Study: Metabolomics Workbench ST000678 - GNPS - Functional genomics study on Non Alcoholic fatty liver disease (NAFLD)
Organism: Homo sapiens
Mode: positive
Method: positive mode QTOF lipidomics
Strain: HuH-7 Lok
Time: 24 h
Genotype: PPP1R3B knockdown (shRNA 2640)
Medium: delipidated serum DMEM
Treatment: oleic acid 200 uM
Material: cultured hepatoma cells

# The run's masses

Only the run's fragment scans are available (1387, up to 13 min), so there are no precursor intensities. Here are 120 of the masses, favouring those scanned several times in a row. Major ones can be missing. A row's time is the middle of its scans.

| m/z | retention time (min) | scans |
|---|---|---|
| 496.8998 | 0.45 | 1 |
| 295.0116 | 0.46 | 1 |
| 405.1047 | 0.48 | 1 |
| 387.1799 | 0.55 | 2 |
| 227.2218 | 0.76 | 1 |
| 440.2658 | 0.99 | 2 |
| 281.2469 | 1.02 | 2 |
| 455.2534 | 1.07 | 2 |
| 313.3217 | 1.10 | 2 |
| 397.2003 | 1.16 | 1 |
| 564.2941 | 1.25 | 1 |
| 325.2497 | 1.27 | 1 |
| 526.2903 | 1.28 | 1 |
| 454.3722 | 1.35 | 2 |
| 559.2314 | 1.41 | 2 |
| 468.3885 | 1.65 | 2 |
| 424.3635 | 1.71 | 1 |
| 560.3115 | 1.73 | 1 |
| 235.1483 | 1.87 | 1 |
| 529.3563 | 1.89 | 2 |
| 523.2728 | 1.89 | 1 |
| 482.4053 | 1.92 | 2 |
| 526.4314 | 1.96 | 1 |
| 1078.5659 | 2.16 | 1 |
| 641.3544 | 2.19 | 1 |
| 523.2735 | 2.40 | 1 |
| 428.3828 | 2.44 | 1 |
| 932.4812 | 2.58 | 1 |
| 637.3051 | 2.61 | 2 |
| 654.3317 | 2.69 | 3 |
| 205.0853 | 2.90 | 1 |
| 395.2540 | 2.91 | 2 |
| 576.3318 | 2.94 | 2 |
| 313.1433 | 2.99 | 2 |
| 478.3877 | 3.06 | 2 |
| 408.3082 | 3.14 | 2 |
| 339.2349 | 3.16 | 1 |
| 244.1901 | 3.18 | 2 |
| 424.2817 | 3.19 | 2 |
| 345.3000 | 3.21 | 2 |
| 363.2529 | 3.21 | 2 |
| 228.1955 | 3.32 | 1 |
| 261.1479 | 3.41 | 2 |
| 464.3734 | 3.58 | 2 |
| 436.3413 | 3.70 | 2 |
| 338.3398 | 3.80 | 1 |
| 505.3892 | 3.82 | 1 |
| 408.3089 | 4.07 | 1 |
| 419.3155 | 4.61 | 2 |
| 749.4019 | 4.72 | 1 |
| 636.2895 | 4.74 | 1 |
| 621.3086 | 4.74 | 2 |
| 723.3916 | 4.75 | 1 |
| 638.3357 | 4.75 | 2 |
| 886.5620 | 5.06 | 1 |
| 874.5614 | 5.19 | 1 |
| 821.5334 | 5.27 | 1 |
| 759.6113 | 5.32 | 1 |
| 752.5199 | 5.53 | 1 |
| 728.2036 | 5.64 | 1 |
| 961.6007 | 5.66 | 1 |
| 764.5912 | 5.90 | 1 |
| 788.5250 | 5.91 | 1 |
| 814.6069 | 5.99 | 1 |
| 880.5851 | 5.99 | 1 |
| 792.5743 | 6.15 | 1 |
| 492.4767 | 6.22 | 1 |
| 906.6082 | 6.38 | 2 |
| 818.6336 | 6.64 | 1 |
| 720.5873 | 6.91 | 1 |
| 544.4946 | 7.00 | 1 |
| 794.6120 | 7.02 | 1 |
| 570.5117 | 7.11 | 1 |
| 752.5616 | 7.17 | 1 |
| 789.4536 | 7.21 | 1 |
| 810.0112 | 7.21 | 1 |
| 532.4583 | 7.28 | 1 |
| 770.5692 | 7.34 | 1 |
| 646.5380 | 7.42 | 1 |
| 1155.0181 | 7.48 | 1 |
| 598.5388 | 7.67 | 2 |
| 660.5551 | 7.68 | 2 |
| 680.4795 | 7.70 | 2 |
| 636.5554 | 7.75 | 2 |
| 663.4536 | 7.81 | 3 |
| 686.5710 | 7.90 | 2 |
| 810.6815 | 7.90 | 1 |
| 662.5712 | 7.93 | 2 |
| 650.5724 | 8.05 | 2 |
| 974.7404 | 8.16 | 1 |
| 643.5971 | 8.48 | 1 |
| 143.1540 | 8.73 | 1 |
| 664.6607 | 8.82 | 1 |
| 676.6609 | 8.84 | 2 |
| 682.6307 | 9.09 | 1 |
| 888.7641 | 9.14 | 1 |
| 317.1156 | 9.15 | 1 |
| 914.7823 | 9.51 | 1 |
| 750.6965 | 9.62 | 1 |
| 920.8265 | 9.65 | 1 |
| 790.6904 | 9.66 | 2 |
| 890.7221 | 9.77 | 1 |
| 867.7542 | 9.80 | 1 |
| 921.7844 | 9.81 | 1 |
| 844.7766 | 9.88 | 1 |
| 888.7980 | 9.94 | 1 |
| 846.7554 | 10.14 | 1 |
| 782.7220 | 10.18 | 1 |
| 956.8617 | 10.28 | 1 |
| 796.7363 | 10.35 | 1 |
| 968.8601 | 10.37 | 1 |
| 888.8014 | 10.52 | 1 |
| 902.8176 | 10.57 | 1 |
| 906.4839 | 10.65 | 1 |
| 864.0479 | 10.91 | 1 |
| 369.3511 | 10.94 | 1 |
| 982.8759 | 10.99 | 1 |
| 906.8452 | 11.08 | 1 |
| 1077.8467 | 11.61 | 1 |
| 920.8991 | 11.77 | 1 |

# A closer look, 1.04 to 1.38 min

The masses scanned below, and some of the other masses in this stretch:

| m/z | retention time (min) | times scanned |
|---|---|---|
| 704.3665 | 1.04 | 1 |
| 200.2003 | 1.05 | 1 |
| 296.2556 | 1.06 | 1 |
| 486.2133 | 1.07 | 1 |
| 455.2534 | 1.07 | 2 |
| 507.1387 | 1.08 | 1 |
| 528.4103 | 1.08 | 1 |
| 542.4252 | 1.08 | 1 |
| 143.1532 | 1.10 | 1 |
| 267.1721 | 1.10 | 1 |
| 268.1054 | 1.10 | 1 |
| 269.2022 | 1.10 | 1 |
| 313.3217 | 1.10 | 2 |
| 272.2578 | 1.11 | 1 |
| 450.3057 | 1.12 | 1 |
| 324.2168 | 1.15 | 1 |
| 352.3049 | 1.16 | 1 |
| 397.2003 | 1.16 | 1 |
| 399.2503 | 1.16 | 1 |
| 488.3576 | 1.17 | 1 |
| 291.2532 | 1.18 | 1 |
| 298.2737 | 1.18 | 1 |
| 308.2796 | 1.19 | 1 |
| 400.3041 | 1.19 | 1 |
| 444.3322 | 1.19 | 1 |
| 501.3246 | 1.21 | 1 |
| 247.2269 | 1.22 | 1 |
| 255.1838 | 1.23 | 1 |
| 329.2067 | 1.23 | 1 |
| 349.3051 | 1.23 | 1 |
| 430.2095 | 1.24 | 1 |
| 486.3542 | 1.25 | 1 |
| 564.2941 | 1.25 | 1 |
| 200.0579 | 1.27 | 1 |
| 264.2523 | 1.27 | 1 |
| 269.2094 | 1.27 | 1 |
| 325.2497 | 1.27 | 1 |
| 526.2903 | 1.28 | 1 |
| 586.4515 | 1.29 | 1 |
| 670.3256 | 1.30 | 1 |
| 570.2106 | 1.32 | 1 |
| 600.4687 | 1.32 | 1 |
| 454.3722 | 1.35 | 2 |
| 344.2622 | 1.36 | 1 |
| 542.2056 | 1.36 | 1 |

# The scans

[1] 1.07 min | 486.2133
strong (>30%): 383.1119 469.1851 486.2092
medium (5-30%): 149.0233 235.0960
Likely formula C26H28O8 ([M+NH4]+, ion C26H32NO8+).
Chance of each structure for C26H28O8 [M+NH4]+: CC1(C)COC(=O)c2ccc(cc2)C(=O)OCC(C)(C)COC(=O)c2ccc(cc2)C(=O)OC1: 0.23 | CC1(C)COC(=O)c2cccc(c2)C(=O)OCC(C)(C)COC(=O)c2cccc(c2)C(=O)OC1: 0.20 | CC1(C)COC(=O)c2ccccc2C(=O)OCC(C)(C)COC(=O)c2ccccc2C(=O)OC1: 0.17 | O=C1OCCCCCOC(=O)c2ccc(cc2)C(=O)OCCCCCOC(=O)c2ccc1cc2: 0.04 | something else: 0.36
Annotated peaks: 486.2092 C26H32NO8+ (precursor) | 469.1851 C26H29O8+ | 383.1119 C21H19O7+ | 235.0960 C13H15O4+ | 149.0233 C8H5O3+

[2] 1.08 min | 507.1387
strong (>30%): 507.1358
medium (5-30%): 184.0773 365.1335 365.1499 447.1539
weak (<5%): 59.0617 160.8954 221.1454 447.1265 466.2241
Elutes with scan 1, and the two masses fit one molecule, C26H28O8, as [M+NH4]+ there and [M+K]+ here. From this scan alone: Formula candidates: C17H33O13P2+ 0.11.

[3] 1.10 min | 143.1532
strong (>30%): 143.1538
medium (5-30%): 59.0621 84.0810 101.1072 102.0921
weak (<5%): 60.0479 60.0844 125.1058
Likely formula C8H18N2 ([M+H]+, ion C8H19N2+).

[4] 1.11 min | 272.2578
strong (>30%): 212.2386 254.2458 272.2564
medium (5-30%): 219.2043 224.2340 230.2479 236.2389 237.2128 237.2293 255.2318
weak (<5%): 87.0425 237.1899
Best ion formula, uncertain: C16H34NO2+. This scan alone may not settle the call.

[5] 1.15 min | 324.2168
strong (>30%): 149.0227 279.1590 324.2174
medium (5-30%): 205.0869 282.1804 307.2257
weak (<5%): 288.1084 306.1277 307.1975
Best ion formula, uncertain: C18H30NO4+. This scan alone may not settle the call.
Annotated peaks: 324.2174 C18H30NO4+ (precursor) | 279.1590 C16H23O4+ | 149.0227 C8H5O3+

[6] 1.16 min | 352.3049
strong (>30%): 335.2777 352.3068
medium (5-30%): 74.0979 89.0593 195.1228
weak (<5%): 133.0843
Likely formula C18H38O5 ([M+NH4]+, ion C18H42NO5+). Class: Organooxygen compounds.
Chance of each structure for C18H38O5 [M+NH4]+: 2-[2-[2-(2-decoxyethoxy)ethoxy]ethoxy]ethanol, CCCCCCCCCCOCCOCCOCCOCCO: 0.49 | 2-[2-[2-[2-(8-methylnonoxy)ethoxy]ethoxy]ethoxy]ethanol, CC(C)CCCCCCCOCCOCCOCCOCCO: 0.04 | something else: 0.47
Annotated peaks: 352.3068 C18H42NO5+ (precursor) | 335.2777 C18H39O5+ | 195.1228 C8H19O5+

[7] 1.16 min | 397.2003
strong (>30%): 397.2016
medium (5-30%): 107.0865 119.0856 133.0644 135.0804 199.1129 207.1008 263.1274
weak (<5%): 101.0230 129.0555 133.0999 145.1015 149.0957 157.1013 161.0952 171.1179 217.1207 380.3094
Best ion formula, uncertain: C24H29O5+.
Chance of each structure for C24H30O6 [M+H-H2O]+: Dimethyldibenzylidene sorbitol, Cc1ccc(C2OC3COC(c4ccc(C)c(C)c4)OC3C(C(O)CO)O2)cc1C: 0.10 | Cc1cc(C)cc(C2OC3COC(c4cc(C)cc(C)c4)OC3C(C(O)CO)O2)c1: 0.03 | something else: 0.87
Annotated peaks: 397.2016 C24H29O5+ (precursor) | 263.1274 C15H19O4+ | 207.1008 C12H15O3+ | 161.0952 C11H13O+ | 157.1013 C12H13+ | 149.0957 C10H13O+ | 145.1015 C11H13+ | 135.0804 C9H11O+ | 133.0644 C9H9O+ | 119.0856 C9H11+ | 101.0230 C4H5O3+

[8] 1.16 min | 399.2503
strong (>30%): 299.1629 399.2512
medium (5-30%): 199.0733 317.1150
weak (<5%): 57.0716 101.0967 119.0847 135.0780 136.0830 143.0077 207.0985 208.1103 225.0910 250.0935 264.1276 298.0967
[M+H]+ of C18H39O7P; probably Tri(butoxyethyl)phosphate, CCCCOCCOP(=O)(OCCOCCCC)OCCOCCCC or a near isomer.
Chance of each structure for C18H39O7P [M+H]+: Tri(butoxyethyl)phosphate, CCCCOCCOP(=O)(OCCOCCCC)OCCOCCCC: 0.43 | something else: 0.57
Annotated peaks: 399.2512 C18H40O7P+ (precursor) | 299.1629 C12H28O6P+ | 199.0733 C6H16O5P+ | 119.0847 C9H11+ | 101.0967 C6H13O+

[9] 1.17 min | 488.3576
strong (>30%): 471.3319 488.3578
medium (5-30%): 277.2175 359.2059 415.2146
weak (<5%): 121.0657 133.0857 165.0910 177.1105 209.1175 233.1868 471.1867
Likely CC(C)(C)CC(C)(C)c1ccc(OCCOCCOCCOCCOCCOCCO)cc1 (C26H46O7, [M+NH4]+). Class: Benzene and substituted derivatives.
Chance of each structure for C26H46O7 [M+NH4]+: CC(C)(C)CC(C)(C)c1ccc(OCCOCCOCCOCCOCCOCCO)cc1: 0.77 | something else: 0.23
Annotated peaks: 488.3578 C26H50NO7+ (precursor) | 471.3319 C26H47O7+ | 359.2059 C18H31O7+ | 209.1175 C12H17O3+ | 165.0910 C10H13O2+

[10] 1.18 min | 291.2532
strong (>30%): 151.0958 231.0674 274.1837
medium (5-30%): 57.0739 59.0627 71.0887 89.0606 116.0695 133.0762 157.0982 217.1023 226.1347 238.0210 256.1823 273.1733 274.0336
Composition C16H35O4+; not identified further. This scan alone may not settle the call.

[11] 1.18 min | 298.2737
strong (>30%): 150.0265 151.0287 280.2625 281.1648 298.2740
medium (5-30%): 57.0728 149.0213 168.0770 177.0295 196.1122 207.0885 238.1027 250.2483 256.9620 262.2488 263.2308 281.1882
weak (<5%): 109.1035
Composition C18H36NO2+; not identified further. This scan alone may not settle the call.

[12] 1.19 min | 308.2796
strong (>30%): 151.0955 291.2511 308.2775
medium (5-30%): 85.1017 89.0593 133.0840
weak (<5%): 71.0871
Best ion formula, uncertain: C16H38NO4+.
Chance of each structure for C16H34O4 [M+NH4]+: 2-[2-(2-decoxyethoxy)ethoxy]ethanol, CCCCCCCCCCOCCOCCOCCO: 0.20 | 2-[2-[2-(3-methylnonoxy)ethoxy]ethoxy]ethanol, CCCCCCC(C)CCOCCOCCOCCO: 0.04 | 2-[2-[2-(8-methylnonoxy)ethoxy]ethoxy]ethanol, CC(C)CCCCCCCOCCOCCOCCO: 0.04 | 2-[2-[2-(2-methylnonoxy)ethoxy]ethoxy]ethanol, CCCCCCCC(C)COCCOCCOCCO: 0.03 | something else: 0.69
Annotated peaks: 308.2775 C16H38NO4+ (precursor) | 291.2511 C16H35O4+ | 151.0955 C6H15O4+ | 85.1017 C6H13+

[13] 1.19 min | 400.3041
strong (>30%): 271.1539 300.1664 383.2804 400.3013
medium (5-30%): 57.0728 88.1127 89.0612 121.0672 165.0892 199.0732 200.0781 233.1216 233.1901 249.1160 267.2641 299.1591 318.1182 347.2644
Tentatively Triton X-45(n=4), CC(C)(C)CC(C)(C)c1ccc(OCCOCCOCCOCCO)cc1 (C22H38O5, [M+NH4]+).
Chance of each structure for C22H38O5 [M+NH4]+: Triton X-45(n=4), CC(C)(C)CC(C)(C)c1ccc(OCCOCCOCCOCCO)cc1: 0.60 | something else: 0.40
Annotated peaks: 400.3013 C22H42NO5+ (precursor) | 383.2804 C22H39O5+ | 271.1539 C14H23O5+

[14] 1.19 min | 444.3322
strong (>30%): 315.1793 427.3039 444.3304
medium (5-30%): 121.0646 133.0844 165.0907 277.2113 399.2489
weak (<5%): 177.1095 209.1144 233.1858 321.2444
Likely CC(C)(C)CC(C)(C)c1ccc(OCCOCCOCCOCCOCCO)cc1 (C24H42O6, [M+NH4]+). Class: Benzene and substituted derivatives. This scan alone may not settle the call.
Chance of each structure for C24H42O6 [M+NH4]+: CC(C)(C)CC(C)(C)c1ccc(OCCOCCOCCOCCOCCO)cc1: 0.71 | something else: 0.29
Annotated peaks: 444.3304 C24H46NO6+ (precursor) | 427.3039 C24H43O6+ | 315.1793 C16H27O6+ | 165.0907 C10H13O2+ | 121.0646 C8H9O+

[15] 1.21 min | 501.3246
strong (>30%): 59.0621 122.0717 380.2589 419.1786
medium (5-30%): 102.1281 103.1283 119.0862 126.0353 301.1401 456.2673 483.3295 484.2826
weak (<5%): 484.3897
Fragments with one fitting formula: 119.0862 C9H11+, 102.1281 C6H16N+.

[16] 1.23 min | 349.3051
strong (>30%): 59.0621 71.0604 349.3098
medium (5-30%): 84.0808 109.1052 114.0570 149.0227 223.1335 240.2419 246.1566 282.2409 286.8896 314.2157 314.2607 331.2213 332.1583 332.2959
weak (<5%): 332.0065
Fragments with one fitting formula: 84.0808 C5H10N+, 71.0604 C3H7N2+.

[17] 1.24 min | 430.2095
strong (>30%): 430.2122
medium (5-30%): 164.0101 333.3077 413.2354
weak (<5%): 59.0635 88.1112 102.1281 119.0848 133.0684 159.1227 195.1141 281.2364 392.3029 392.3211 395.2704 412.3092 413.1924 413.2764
Fragments with one fitting formula: 119.0848 C9H11+, 102.1281 C6H16N+, 88.1112 C5H14N+.

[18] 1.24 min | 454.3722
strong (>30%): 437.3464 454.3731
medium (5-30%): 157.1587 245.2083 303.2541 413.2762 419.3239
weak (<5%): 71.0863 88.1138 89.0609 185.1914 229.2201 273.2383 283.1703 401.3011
Likely formula C23H48O7 ([M+NH4]+, ion C23H52NO7+).
Chance of each structure for C23H48O7 [M+NH4]+: CCCCCCCCCCCOCCOCCOCCOCCOCCOCCO: 0.38 | CCCCCCCCCCOCCOCCOCCOCCOCCOCCOC: 0.19 | something else: 0.43
Annotated peaks: 454.3731 C23H52NO7+ (precursor) | 437.3464 C23H49O7+ | 157.1587 C10H21O+ | 71.0863 C5H11+

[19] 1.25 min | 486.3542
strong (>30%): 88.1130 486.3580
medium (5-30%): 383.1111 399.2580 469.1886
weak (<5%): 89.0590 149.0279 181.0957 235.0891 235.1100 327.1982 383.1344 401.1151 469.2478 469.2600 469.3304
Fragments with one fitting formula: 89.0590 C4H9O2+, 88.1130 C5H14N+.

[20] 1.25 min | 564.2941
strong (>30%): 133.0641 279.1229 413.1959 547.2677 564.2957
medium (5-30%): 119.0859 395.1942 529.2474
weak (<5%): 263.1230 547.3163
Likely formula C33H38O7 ([M+NH4]+, ion C33H42NO7+).
Annotated peaks: 564.2957 C33H42NO7+ (precursor) | 547.2677 C33H39O7+ | 413.1959 C24H29O6+ | 279.1229 C15H19O5+ | 133.0641 C9H9O+ | 119.0859 C9H11+

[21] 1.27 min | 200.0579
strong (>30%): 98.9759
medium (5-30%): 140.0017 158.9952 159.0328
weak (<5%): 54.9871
Reads as calcium adduct ion (CaC7H14NO3+).

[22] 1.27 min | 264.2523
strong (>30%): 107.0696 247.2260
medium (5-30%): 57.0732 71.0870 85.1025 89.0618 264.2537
Best ion formula, uncertain: C14H34NO3+. Another ion of the same compound would help confirm this.
Annotated peaks: 264.2537 C14H34NO3+ (precursor) | 247.2260 C14H31O3+ | 107.0696 C4H11O3+

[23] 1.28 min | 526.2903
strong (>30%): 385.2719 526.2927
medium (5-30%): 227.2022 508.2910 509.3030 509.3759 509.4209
LPE 22:6, C27H44NO7P, [M+H]+; lysophosphatidylethanolamine by its class-specific fragments. Double-bond position and branching are not determined.

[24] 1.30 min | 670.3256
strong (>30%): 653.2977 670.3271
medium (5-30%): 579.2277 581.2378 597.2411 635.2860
C32H49N5NaO7S+ fits the precursor's mass; [M+Na]+ of C32H49N5O7S. Structure not assigned.
Annotated peaks: 670.3271 C32H49N5NaO7S+ (precursor) | 653.2977 C32H46N4NaO7S+ | 581.2378 C28H38N4NaO6S+

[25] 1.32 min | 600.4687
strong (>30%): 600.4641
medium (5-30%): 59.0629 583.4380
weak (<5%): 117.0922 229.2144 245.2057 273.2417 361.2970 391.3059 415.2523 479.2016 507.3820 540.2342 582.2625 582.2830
Best ion formula, uncertain: C30H66NO10+. This scan alone may not settle the call.

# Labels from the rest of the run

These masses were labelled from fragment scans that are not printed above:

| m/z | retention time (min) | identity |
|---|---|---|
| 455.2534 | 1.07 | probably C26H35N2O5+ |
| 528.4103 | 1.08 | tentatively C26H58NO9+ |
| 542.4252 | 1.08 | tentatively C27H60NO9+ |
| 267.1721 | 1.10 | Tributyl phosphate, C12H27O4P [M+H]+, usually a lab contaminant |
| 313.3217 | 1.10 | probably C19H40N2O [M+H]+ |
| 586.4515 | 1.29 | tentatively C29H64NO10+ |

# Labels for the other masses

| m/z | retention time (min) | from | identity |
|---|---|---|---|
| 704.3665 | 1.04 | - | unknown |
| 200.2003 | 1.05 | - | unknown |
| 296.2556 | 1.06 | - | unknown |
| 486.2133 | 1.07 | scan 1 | probably C26H28O8 [M+NH4]+ |
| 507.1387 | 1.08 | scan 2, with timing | probably [M+K]+ of the molecule that gives 486.2133 (C26H28O8) |
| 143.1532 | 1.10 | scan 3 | probably C8H18N2 [M+H]+ |
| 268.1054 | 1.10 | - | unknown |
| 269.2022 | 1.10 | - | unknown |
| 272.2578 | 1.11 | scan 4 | tentatively C16H34NO2+ |
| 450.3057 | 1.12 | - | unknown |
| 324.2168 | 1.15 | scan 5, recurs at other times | tentatively C18H30NO4+ (perhaps background, or a peak's tail) |
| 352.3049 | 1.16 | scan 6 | probably C18H38O5 [M+NH4]+ |
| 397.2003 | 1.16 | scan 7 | tentatively C24H29O5+ |
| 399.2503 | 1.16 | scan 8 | likely Tri(butoxyethyl)phosphate or an isomer, C18H39O7P [M+H]+, usually a lab contaminant |
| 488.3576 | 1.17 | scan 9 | likely CC(C)(C)CC(C)(C)c1ccc(OCCOCCOCCOCCOCCOCCO)cc1, C26H46O7 [M+NH4]+, usually a lab contaminant |
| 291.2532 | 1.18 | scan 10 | probably C16H35O4+ |
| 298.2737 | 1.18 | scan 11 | probably C18H36NO2+ |
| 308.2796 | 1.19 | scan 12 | tentatively C16H38NO4+ |
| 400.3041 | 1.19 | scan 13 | tentatively Triton X-45(n=4), C22H38O5 [M+NH4]+, usually a lab contaminant |
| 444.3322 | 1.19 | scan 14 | likely CC(C)(C)CC(C)(C)c1ccc(OCCOCCOCCOCCOCCO)cc1, C24H42O6 [M+NH4]+, usually a lab contaminant |
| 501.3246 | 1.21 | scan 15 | unknown |
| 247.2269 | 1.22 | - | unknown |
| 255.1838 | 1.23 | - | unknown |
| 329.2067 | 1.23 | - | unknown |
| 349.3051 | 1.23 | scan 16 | unknown |
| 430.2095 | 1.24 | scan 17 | unknown |
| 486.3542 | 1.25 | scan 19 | unknown |
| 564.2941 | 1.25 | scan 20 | probably C33H38O7 [M+NH4]+ |
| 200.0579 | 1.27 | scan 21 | probably a calcium adduct ion |
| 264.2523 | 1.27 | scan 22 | tentatively C14H34NO3+ |
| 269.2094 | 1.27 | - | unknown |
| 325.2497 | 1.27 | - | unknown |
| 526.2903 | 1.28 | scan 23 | LPE 22:6, C27H44NO7P [M+H]+ |
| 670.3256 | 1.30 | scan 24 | probably C32H49N5O7S [M+Na]+ |
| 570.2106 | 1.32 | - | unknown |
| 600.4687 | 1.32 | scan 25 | tentatively C30H66NO10+ |
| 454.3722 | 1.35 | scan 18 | probably C23H48O7 [M+NH4]+ |
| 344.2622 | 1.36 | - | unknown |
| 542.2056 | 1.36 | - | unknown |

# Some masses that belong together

- At 1.07 min, 2 masses probably come from one molecule, C26H28O8: 486.2133 [M+NH4]+ and 507.1387 [M+K]+.